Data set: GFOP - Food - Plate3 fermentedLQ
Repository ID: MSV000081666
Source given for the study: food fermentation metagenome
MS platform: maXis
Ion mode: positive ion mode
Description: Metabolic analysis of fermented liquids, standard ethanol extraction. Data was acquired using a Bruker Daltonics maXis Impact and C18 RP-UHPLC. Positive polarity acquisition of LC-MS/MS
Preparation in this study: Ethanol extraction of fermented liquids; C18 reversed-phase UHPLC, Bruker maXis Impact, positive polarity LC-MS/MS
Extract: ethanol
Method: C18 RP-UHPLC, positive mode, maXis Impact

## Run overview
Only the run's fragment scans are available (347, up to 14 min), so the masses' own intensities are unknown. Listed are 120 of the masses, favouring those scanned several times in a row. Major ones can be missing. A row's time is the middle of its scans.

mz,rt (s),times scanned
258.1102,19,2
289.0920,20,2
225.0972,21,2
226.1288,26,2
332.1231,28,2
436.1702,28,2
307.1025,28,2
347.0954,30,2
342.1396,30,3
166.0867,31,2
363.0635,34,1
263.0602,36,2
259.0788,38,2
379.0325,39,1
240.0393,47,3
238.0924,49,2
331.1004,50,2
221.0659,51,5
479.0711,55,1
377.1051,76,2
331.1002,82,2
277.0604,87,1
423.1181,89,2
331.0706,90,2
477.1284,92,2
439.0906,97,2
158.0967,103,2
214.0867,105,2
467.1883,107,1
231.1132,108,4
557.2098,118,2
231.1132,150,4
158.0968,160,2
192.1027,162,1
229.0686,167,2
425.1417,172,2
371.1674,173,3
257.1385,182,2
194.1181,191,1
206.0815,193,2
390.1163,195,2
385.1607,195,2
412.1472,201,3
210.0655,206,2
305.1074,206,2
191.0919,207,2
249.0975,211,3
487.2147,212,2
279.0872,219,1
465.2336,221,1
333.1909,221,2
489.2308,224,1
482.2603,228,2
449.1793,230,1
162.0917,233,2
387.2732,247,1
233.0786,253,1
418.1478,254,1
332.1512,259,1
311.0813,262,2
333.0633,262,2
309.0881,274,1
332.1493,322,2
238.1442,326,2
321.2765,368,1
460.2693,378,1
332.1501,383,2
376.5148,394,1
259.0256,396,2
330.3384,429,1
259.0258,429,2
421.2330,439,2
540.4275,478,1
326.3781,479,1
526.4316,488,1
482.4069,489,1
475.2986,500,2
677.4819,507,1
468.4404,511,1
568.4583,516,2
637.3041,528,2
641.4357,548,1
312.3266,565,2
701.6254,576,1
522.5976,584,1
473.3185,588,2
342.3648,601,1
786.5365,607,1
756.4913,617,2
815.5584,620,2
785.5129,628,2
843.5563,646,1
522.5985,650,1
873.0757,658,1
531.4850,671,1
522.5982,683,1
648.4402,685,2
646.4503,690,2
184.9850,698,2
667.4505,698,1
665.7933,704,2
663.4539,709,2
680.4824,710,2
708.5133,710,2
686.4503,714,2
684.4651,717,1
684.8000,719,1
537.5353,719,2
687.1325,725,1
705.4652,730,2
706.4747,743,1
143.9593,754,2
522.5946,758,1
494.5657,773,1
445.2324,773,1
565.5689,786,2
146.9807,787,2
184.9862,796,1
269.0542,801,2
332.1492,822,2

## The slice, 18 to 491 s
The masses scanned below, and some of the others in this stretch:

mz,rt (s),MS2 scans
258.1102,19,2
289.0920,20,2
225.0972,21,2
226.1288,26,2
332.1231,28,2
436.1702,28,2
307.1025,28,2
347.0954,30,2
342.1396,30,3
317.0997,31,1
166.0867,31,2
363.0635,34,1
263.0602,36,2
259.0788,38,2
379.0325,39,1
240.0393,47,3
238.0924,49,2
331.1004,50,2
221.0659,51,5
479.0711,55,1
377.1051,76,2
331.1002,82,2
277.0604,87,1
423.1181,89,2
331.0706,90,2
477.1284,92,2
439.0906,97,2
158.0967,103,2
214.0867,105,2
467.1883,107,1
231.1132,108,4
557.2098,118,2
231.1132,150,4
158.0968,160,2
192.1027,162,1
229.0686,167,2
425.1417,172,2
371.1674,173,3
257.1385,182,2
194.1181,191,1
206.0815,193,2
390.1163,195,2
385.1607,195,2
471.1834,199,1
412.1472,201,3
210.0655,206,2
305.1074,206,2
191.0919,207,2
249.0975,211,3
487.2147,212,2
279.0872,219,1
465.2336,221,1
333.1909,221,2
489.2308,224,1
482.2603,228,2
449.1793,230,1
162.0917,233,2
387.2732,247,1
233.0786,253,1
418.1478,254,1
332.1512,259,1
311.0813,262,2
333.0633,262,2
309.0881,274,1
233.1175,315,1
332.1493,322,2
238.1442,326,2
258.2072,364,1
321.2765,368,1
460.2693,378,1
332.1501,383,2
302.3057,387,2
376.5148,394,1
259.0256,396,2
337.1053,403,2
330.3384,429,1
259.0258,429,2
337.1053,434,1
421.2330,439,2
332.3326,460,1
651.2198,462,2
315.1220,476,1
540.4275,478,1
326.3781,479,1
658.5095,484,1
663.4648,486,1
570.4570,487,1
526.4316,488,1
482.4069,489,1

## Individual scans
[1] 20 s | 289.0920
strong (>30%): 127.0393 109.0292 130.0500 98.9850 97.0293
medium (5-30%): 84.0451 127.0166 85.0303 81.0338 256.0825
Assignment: Composition C12H17O8+; not identified further. Confidence 0.99.
Peak assignments:
127.0393: C6H7O3+ loss of C6H10O5
109.0292: C6H5O2+ loss of C6H12O6
97.0293: C5H5O2+ loss of C7H12O6
81.0338: C5H5O+

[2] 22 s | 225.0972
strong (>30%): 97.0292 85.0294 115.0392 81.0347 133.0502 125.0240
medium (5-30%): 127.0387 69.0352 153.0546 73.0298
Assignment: Ion C8H17O7+, likely [M+H]+ of C8H16O7; structure open. Confidence 0.99. Likely class: Organooxygen compounds.
Possible structures for C8H16O7 [M+H]+ (probability):
0.14 ethyl (2R,3S,4R,5R)-2,3,4,5,6-pentahydroxyhexanoate, CCOC(=O)C(O)C(O)C(O)C(O)CO (in silico)
0.03 3-ethylperoxy-2,4,5,6-tetrahydroxyhexanal, CCOOC(C(O)C=O)C(O)C(O)CO
0.03 CCOCC(O)C(O)C(O)C(O)C(=O)O (in silico)
0.80 not listed
Peak assignments:
153.0546: C8H9O3+
133.0502: C5H9O4+ loss of C3H8O3
127.0387: C6H7O3+
125.0240: C6H5O3+
115.0392: C5H7O3+
97.0292: C5H5O2+
85.0294: C4H5O2+
81.0347: C5H5O+
73.0298: C3H5O2+ loss of C5H12O5

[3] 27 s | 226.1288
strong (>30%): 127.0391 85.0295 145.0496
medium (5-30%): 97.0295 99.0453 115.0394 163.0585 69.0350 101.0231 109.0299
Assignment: Ion C8H20NO6+, likely [M+NH4]+ of C8H16O6; structure open. Confidence 0.99. Likely class: Organooxygen compounds.
Possible structures for C8H16O6 [M+NH4]+ (probability):
0.45 Eleutheroside C, CCOC1OC(CO)C(O)C(O)C1O
0.13 Ethyl beta-d-galactofuranoside, CCOC1OC(C(O)CO)C(O)C1O
0.42 not listed
Peak assignments:
145.0496: C6H9O4+
127.0391: C6H7O3+
115.0394: C5H7O3+
109.0299: C6H5O2+
101.0231: C4H5O3+
99.0453: C5H7O2+
97.0295: C5H5O2+
85.0295: C4H5O2+
69.0350: C4H5O+

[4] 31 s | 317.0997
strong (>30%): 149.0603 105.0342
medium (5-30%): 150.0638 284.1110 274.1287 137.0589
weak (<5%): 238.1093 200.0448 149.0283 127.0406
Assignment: Best ion formula, uncertain: C15H18NaO6+. Confidence 0.54.
Peak assignments:
149.0603: C9H9O2+ loss of C6H9NaO4
127.0406: C6H7O3+ loss of C9H11NaO3
105.0342: C7H5O+

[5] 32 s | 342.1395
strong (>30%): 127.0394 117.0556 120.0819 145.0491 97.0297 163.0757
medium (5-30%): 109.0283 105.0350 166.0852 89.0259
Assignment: Best ion formula, uncertain: C12H24NO10+. Confidence 0.79.
Peak assignments:
163.0757: C10H11O2+
145.0491: C6H9O4+ loss of C6H15NO6
127.0394: C6H7O3+
117.0556: C5H9O3+
109.0283: C6H5O2+
105.0350: C7H5O+
97.0297: C5H5O2+

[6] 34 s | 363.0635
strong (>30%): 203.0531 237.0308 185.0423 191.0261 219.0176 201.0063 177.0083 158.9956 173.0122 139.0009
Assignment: Not annotated.

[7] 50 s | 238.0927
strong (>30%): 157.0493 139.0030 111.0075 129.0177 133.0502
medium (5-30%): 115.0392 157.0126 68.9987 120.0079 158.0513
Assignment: Ion C8H16NO7+, likely [M+NH4]+ of C8H12O7; structure open. Confidence 0.99. Likely class: Carboxylic acids and derivatives.
Possible structures for C8H12O7 [M+NH4]+ (probability):
0.24 2-(2-ethoxy-2-oxoethyl)-2-hydroxybutanedioic acid, CCOC(=O)CC(O)(CC(=O)O)C(=O)O
0.06 3-ethoxycarbonyl-3-hydroxypentanedioic acid, CCOC(=O)C(O)(CC(=O)O)CC(=O)O
0.70 not listed
Peak assignments:
157.0493: C7H9O4+
157.0126: C6H5O5+
133.0502: C5H9O4+ loss of C3H7NO3
129.0177: C5H5O4+
115.0392: C5H7O3+ loss of C3H9NO4
111.0075: C5H3O3+

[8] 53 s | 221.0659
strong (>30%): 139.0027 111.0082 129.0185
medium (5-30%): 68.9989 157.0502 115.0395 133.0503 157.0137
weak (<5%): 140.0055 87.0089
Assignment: Comes out with scan 7, and the two masses fit one molecule, C8H12O7, as [M+NH4]+ there and [M+H]+ here. So this ion is probably C8H13O7+.
Possible structures for C8H12O7 [M+H]+ (probability):
0.40 2-(2-ethoxy-2-oxoethyl)-2-hydroxybutanedioic acid, CCOC(=O)CC(O)(CC(=O)O)C(=O)O
0.04 Citronensauredimethylester, COC(=O)CC(O)(CC(=O)OC)C(=O)O
0.03 3-ethoxycarbonyl-3-hydroxypentanedioic acid, CCOC(=O)C(O)(CC(=O)O)CC(=O)O
0.53 not listed
Peak assignments:
157.0502: C7H9O4+ loss of CH2O2 + H2O
157.0137: C6H5O5+
133.0503: C5H9O4+ loss of C3H4O3
129.0185: C5H5O4+ loss of C3H8O3
115.0395: C5H7O3+ loss of C3H6O4
111.0082: C5H3O3+
87.0089: C3H3O3+ loss of C5H10O4

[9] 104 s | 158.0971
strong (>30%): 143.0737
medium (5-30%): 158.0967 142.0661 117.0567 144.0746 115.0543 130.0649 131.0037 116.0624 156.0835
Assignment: Composition C11H12N+; not identified further. Possibly formed in the source. Confidence 1.00.
Peak assignments:
158.0967: precursor
142.0661: C10H8N+ loss of CH4
130.0649: C9H8N+ loss of C2H4
115.0543: C9H7+ loss of C2H5N

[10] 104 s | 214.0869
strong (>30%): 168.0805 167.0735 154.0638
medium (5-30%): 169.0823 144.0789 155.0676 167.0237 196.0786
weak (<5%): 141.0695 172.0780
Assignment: Best ion formula, uncertain: C13H12NO2+. Another ion of the same compound would help confirm this. Confidence 0.83.
Peak assignments:
168.0805: C12H10N+ loss of CH2O2
141.0695: C11H9+ loss of C2H3NO2

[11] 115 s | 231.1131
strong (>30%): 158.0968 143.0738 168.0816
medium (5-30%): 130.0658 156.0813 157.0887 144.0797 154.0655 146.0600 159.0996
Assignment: Tetrahydroharman-3-carboxylic acid, C13H14N2O2, [M+H]+, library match (level 2). SMILES CC1NC(C(=O)O)Cc2c1[nH]c1ccccc21.
Peak assignments:
168.0816: C12H10N+ loss of CH5NO2
158.0968: C11H12N+ loss of C2H3NO2
156.0813: C11H10N+ loss of C2H5NO2
154.0655: C11H8N+ loss of C2H7NO2
146.0600: C9H8NO+ loss of C4H7NO
130.0658: C9H8N+ indolylmethyl (quinolinium)

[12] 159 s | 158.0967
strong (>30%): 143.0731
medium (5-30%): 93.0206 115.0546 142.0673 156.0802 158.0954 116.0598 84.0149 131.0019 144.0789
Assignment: Composition C11H12N+; not identified further. Possibly formed in the source. Confidence 1.00.
Peak assignments:
158.0954: precursor
115.0546: C9H7+ loss of C2H5N

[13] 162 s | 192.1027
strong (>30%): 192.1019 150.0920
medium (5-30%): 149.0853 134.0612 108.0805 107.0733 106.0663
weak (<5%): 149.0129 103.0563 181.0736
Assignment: Composition C11H14NO2+; not identified further. Confidence 1.00. Likely class: Pyridines and derivatives.
Peak assignments:
192.1019: precursor
150.0920: C9H12NO+ loss of C2H2O
134.0612: C8H8NO+ loss of C3H6O
108.0805: C7H10N+ loss of C4H4O2
106.0663: C7H8N+ loss of C4H6O2

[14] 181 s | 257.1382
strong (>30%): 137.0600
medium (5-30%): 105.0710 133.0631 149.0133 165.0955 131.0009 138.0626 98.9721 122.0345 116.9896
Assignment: Ion C13H21O5+, likely [M+H]+ of C13H20O5; structure open. A better scan would help confirm this. Confidence 0.90.
Possible structures for C13H20O5 [M+H]+ (probability):
0.40 2-[4-(3-Hydroxypropyl)-2-methoxyphenoxy]-1,3-propanediol, COc1cc(CCCO)ccc1OC(CO)CO
0.60 not listed
Peak assignments:
137.0600: C8H9O2+ loss of C5H12O3
105.0710: C8H9+ loss of C5H12O5

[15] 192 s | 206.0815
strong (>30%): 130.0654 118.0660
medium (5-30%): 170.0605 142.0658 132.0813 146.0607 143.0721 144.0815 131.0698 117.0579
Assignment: [M+H]+, C11H11NO3, O=C(O)C(O)Cc1c[nH]c2ccccc12, Indolelactic acid [level 2] Regioisomers cannot be ruled out by MS2.
Peak assignments:
170.0605: C11H8NO+ loss of 2 H2O
146.0607: C9H8NO+ loss of C2H4O2
144.0815: C10H10N+ loss of CH2O3
142.0658: C10H8N+ loss of CH2O2 + H2O
132.0813: C9H10N+ (*Cc1c[nH]c2ccccc12)
130.0654: C9H8N+ indolylmethyl (quinolinium)
118.0660: C8H8N+ (*c1c[nH]c2ccccc12)

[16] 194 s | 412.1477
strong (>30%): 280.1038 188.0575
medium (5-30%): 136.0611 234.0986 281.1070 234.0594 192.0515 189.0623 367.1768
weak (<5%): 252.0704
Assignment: Ion C16H22N5O8+, likely [M+H]+ of C16H21N5O8; structure open. Confidence 0.97. Likely class: Purine nucleosides.
Possible structures for C16H21N5O8 [M+H]+ (probability):
0.17 CCOC(=O)CC(Nc1ncnc2c1ncn2C1OC(CO)C(O)C1O)C(=O)O (in silico)
0.05 CCOC(=O)C(CC(=O)O)Nc1ncnc2c1ncn2C1OC(CO)C(O)C1O (in silico)
0.78 not listed

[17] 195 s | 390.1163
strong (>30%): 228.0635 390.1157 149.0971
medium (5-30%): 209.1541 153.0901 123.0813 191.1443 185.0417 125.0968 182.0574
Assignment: Ion C17H21NNaO8+, likely [M+Na]+ of C17H21NO8; structure open. Confidence 0.96.
Peak assignments:
390.1157: precursor
228.0635: C11H11NNaO3+ loss of C6H10O5
191.1443: C13H19O+ loss of C4H2NNaO7
185.0417: C6H10NaO5+
182.0574: C10H9NNaO+
153.0901: C7H14NaO2+
149.0971: C10H13O+
125.0968: C8H13O+
123.0813: C8H11O+

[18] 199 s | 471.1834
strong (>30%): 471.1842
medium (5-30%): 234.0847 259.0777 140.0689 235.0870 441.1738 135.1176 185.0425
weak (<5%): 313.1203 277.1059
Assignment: Ion C20H32NaO11+, likely [M+Na]+ of C20H32O11; structure open. Confidence 0.93.
Possible structures for C20H32O11 [M+Na]+ (probability):
0.16 COc1cc(CCCO)cc(OC)c1OC(CO)COC1OC(CO)C(O)C(O)C1O (in silico)
0.08 COc1cc(OC(CO)COC2OC(CO)C(O)C(O)C2O)c(OC)cc1CCCO
0.76 not listed
Peak assignments:
471.1842: precursor
441.1738: C19H30NaO10+ loss of CH2O
277.1059: C13H18NaO5+ loss of C7H14O6
185.0425: C6H10NaO5+
135.1176: C10H15+

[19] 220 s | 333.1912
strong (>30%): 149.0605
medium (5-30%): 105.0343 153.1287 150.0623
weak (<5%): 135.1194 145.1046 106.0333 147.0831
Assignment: Candidate ion formulas, none certain: C16H29O7+, score 0.66. The first would be C16H28O7 as [M+H]+. Under C16H29O7+: peaks explained: 153.1287 C10H17O+, 149.0605 C9H9O2+, 105.0343 C7H5O+. Neutral losses: C6H12O6 to 153.1287.

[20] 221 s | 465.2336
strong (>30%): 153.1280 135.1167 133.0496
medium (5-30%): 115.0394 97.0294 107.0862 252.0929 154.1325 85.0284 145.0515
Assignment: Ion C21H37O11+, likely [M+H]+ of C21H36O11; structure open. Confidence 0.70.
Peak assignments:
153.1280: C10H17O+
135.1167: C10H15+
133.0496: C5H9O4+
115.0394: C5H7O3+
107.0862: C8H11+
97.0294: C5H5O2+
85.0284: C4H5O2+

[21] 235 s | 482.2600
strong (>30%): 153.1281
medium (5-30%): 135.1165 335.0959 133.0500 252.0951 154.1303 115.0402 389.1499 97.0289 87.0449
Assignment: Tentatively CC1(C)C2CC(OC3OC(COC4OCC(O)(CO)C4O)C(O)C(O)C3O)C1(C)CC2O or a related isomer (C21H36O11, [M+NH4]+). Confidence 0.52.
Peak assignments:
153.1281: C10H17O+
135.1165: C10H15+
133.0500: C5H9O4+
115.0402: C5H7O3+
97.0289: C5H5O2+
87.0449: C4H7O2+

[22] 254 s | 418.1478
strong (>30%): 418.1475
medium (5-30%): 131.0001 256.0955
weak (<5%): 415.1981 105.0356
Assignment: Composition C19H25NNaO8+; not identified further. Another ion of the same compound would help confirm this.

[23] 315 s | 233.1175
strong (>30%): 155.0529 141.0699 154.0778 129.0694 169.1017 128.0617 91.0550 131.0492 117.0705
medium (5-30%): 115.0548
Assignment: Ion C14H17O3+, likely [M+H]+ of C14H16O3; structure open. Confidence 0.93.
Peak assignments:
169.1017: C13H13+ loss of CH2O2 + H2O
141.0699: C11H9+ loss of C3H8O3
131.0492: C9H7O+ loss of C5H10O2
129.0694: C10H9+ loss of C4H8O3
117.0705: C9H9+ loss of C5H8O3
115.0548: C9H7+ loss of C5H10O3
91.0550: C7H7+ loss of C7H10O3

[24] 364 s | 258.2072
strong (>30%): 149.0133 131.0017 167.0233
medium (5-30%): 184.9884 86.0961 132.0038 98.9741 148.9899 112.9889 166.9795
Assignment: Best ion formula, uncertain: C14H28NO3+. Much of the strong signal is not assigned to this ion.

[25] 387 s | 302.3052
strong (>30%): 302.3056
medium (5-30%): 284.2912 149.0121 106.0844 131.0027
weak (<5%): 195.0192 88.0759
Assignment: Ion C18H40NO2+, likely [M+H]+ of C18H39NO2; structure open.

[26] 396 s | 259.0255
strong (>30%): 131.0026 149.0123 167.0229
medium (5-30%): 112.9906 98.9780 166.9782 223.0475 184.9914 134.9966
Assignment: Likely metal adduct ion. Confidence 0.82.

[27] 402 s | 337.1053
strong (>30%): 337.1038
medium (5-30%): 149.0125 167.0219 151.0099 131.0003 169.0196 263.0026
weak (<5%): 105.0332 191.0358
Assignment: Best ion formula, uncertain: C18H18NaO5+. A better scan would help confirm this.

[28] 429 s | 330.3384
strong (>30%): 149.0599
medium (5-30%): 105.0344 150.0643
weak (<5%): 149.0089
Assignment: Composition C20H44NO2+; not identified further.

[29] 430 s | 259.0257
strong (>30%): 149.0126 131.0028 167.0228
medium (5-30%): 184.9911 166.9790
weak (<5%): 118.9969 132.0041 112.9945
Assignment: Likely metal adduct ion. Confidence 0.82.

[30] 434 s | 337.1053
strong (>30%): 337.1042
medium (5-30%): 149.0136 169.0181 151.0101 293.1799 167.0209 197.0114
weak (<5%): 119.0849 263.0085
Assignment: Composition C18H18NaO5+; not identified further. Another ion of the same compound would help confirm this.

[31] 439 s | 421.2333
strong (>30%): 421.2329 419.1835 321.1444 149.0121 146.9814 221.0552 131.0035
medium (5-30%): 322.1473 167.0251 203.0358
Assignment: C18H39O7P, seen as [M+Na]+; assigned to Tri(butoxyethyl)phosphate, CCCCOCCOP(=O)(OCCOCCCC)OCCOCCCC. Confidence 0.91. Likely class: Organic phosphoric acids and derivatives.
Possible structures for C18H39O7P [M+Na]+ (probability):
0.91 Tri(butoxyethyl)phosphate, CCCCOCCOP(=O)(OCCOCCCC)OCCOCCCC
0.09 not listed
Peak assignments:
421.2329: precursor
321.1444: C12H27NaO6P+ loss of C6H12O
221.0552: C6H15NaO5P+
146.9814: C2H5NaO4P+

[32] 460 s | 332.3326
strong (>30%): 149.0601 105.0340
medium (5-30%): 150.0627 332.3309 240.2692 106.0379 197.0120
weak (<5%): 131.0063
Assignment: Best ion formula, uncertain: C23H42N+. Much of the strong signal is not assigned to this ion.

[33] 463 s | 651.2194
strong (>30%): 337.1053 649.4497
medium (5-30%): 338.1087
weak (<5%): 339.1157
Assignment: Best ion formula, uncertain: C36H36NaO10+. Confidence 0.82.

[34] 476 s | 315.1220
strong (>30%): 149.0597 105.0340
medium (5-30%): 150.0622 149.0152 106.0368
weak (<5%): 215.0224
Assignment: [M+H]+ of C18H18O5, probably Diethylene glycol dibenzoate, O=C(OCCOCCOC(=O)c1ccccc1)c1ccccc1. Confidence 0.84.
Possible structures for C18H18O5 [M+H]+ (probability):
0.84 Diethylene glycol dibenzoate, O=C(OCCOCCOC(=O)c1ccccc1)c1ccccc1
0.16 not listed
Peak assignments:
149.0597: C9H9O2+ (*CCOC(=O)c1ccccc1)
105.0340: C7H5O+ benzoyl

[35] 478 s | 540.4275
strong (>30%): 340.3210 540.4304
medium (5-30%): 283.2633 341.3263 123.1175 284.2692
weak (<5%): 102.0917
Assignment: Ion C31H58NO6+, likely [M+H]+ of C31H57NO6; structure open. Confidence 0.81.
Possible structures for C31H57NO6 [M+H]+ (probability):
0.23 CCCCCCCCCCCCCCCC(=O)OCCN1C(C)(C)CC(OC(=O)CCC(=O)O)CC1(C)C (in silico)
0.77 not listed
Peak assignments:
540.4304: precursor
340.3210: C21H42NO2+
283.2633: C18H35O2+
123.1175: C9H15+
102.0917: C5H12NO+

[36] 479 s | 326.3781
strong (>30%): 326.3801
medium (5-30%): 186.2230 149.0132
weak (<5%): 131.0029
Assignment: Likely Didecyl-dimethylammonium, CCCCCCCCCC[N+](C)(C)CCCCCCCCCC or a close isomer (C22H48N, [M]+). Confidence 0.71. Likely class: Organonitrogen compounds.
Peak assignments:
326.3801: precursor
186.2230: C12H28N+ loss of C10H20

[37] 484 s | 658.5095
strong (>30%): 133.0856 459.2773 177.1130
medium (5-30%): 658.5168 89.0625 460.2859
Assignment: Best ion formula, uncertain: C33H72NO11+. Confidence 0.78.
Possible structures for C33H68O11 [M+NH4]+ (probability):
0.19 C13-Alcohol-10-ethoxylate, CCCCCCCCCCCCCOCCOCCOCCOCCOCCOCCOCCOCCOCCOCCO
0.06 CCCCCCCCCCCC(C)OCCOCCOCCOCCOCCOCCOCCOCCOCCOCCO
0.75 not listed
Peak assignments:
658.5168: precursor
177.1130: C8H17O4+
133.0856: C6H13O3+

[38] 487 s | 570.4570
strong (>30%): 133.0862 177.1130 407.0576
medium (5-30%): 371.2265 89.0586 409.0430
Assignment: Ion C29H64NO9+, likely [M+NH4]+ of C29H60O9; structure open. Confidence 0.87.
Possible structures for C29H60O9 [M+NH4]+ (probability):
0.27 CCCCCCCCCCCC(C)OCCOCCOCCOCCOCCOCCOCCOCCO
0.18 CCCCCCCCCCCCCOCCOCCOCCOCCOCCOCCOCCOCCO
0.55 not listed
Peak assignments:
371.2265: C16H35O9+ loss of C13H29N
177.1130: C8H17O4+
133.0862: C6H13O3+
89.0586: C4H9O2+

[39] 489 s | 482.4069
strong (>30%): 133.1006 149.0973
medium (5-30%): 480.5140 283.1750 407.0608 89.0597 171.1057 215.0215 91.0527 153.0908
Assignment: Best ion formula, uncertain: C25H56NO7+. Confidence 0.65.
Possible structures for C25H52O7 [M+NH4]+ (probability):
0.25 CCCCCCCCCCCCCOCCOCCOCCOCCOCCOCCO
0.05 CCCCCCCCCCCC(C)OCCOCCOCCOCCOCCOCCO (in silico)
0.70 not listed
Peak assignments:
283.1750: C12H27O7+ loss of C13H29N
153.0908: C9H13O2+
149.0973: C10H13O+
133.1006: C10H13+

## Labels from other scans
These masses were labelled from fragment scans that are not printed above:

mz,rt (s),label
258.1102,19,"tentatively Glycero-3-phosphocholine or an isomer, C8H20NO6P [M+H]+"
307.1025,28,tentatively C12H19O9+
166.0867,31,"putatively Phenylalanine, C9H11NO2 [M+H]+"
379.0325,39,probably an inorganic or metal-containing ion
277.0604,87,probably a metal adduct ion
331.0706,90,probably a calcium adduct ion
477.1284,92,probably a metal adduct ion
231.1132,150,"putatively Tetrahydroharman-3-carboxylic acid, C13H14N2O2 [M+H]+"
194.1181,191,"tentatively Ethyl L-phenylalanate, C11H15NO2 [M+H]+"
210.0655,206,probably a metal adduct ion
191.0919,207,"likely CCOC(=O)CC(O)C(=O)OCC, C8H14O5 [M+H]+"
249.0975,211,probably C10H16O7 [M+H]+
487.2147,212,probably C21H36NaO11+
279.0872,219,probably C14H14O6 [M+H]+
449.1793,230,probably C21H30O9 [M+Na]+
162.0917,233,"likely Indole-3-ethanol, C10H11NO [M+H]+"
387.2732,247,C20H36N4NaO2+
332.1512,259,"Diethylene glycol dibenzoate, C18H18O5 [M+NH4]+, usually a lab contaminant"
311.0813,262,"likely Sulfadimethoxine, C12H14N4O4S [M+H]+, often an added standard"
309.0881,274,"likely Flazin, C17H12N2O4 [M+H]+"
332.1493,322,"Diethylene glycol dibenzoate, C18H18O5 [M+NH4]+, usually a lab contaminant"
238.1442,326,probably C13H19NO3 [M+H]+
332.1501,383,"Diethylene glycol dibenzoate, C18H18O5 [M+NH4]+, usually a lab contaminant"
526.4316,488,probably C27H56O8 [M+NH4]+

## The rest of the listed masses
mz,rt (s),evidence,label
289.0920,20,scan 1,C12H17O8+
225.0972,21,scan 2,probably C8H16O7 [M+H]+
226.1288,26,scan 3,probably C8H16O6 [M+NH4]+
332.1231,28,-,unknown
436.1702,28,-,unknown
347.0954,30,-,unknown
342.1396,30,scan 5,tentatively C12H24NO10+
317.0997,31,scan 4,tentatively C15H18NaO6+
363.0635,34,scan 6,unknown
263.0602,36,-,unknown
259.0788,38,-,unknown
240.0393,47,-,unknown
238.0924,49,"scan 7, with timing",probably [M+NH4]+ of the molecule that gives 221.0659 (C8H12O7)
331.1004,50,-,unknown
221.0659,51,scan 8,probably C8H12O7 [M+H]+
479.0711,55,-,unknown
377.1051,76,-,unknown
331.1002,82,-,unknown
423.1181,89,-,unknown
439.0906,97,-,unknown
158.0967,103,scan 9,C11H12N+
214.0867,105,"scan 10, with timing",probably [M+H-NH3]+ of the molecule that gives 231.1132 (putatively Tetrahydroharman-3-carboxylic acid)
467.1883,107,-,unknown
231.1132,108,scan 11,"putatively Tetrahydroharman-3-carboxylic acid, C13H14N2O2 [M+H]+"
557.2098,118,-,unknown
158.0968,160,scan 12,C11H12N+
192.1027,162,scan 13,C11H14NO2+
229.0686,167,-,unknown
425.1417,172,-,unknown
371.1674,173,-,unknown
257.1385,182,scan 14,probably C13H20O5 [M+H]+
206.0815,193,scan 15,"putatively Indolelactic acid, C11H11NO3 [M+H]+"
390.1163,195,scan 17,probably C17H21NO8 [M+Na]+
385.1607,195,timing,probably [M+NH4]+ of the molecule that gives 390.1163 (C17H21NO8)
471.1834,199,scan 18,probably C20H32O11 [M+Na]+
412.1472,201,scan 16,probably C16H21N5O8 [M+H]+
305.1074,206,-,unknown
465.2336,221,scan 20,probably C21H36O11 [M+H]+
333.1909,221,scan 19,unknown
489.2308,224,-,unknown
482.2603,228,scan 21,"tentatively CC1(C)C2CC(OC3OC(COC4OCC(O)(CO)C4O)C(O)C(O)C3O)C1(C)CC2O or an isomer, C21H36O11 [M+NH4]+"
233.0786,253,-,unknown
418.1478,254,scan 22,probably C19H25NNaO8+
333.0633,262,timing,"probably [M+Na]+ of the molecule that gives 311.0813 (likely Sulfadimethoxine), often an added standard"
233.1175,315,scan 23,probably C14H16O3 [M+H]+
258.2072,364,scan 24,tentatively C14H28NO3+ (the spectrum may be mixed)
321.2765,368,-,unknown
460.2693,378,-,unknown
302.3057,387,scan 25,probably C18H39NO2 [M+H]+
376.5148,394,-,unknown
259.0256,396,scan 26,probably a metal adduct ion
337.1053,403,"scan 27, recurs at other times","tentatively C18H18NaO5+ (perhaps background, or a peak's tail)"
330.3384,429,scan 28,probably C20H44NO2+
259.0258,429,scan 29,probably a metal adduct ion
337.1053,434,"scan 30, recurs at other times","probably C18H18NaO5+ (perhaps background, or a peak's tail)"
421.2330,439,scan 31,"Tri(butoxyethyl)phosphate, C18H39O7P [M+Na]+, usually a lab contaminant"
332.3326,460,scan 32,tentatively C23H42N+ (the spectrum may be mixed)
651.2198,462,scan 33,tentatively C36H36NaO10+
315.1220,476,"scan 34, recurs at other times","likely Diethylene glycol dibenzoate, C18H18O5 [M+H]+, usually a lab contaminant (perhaps background, or a peak's tail)"
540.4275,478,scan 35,probably C31H57NO6 [M+H]+
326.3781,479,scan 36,"likely Didecyl-dimethylammonium or an isomer, C22H48N [M]+, usually a lab contaminant"
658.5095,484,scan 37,tentatively C33H72NO11+
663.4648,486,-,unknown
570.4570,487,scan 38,probably C29H60O9 [M+NH4]+
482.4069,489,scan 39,tentatively C25H56NO7+

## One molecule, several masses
- At 51 s, 2 masses probably come from one molecule, C8H12O7: 221.0659 [M+H]+ and 238.0924 [M+NH4]+.
- At 108 s, 2 masses probably come from one molecule, putatively Tetrahydroharman-3-carboxylic acid (C13H14N2O2): 231.1132 [M+H]+ and 214.0867 [M+H-NH3]+.
- At 195 s, 2 masses probably come from one molecule, C17H21NO8: 390.1163 [M+Na]+ and 385.1607 [M+NH4]+.
- At 262 s, 2 masses probably come from one molecule, likely Sulfadimethoxine (C12H14N4O4S), often an added standard: 311.0813 [M+H]+ and 333.0633 [M+Na]+.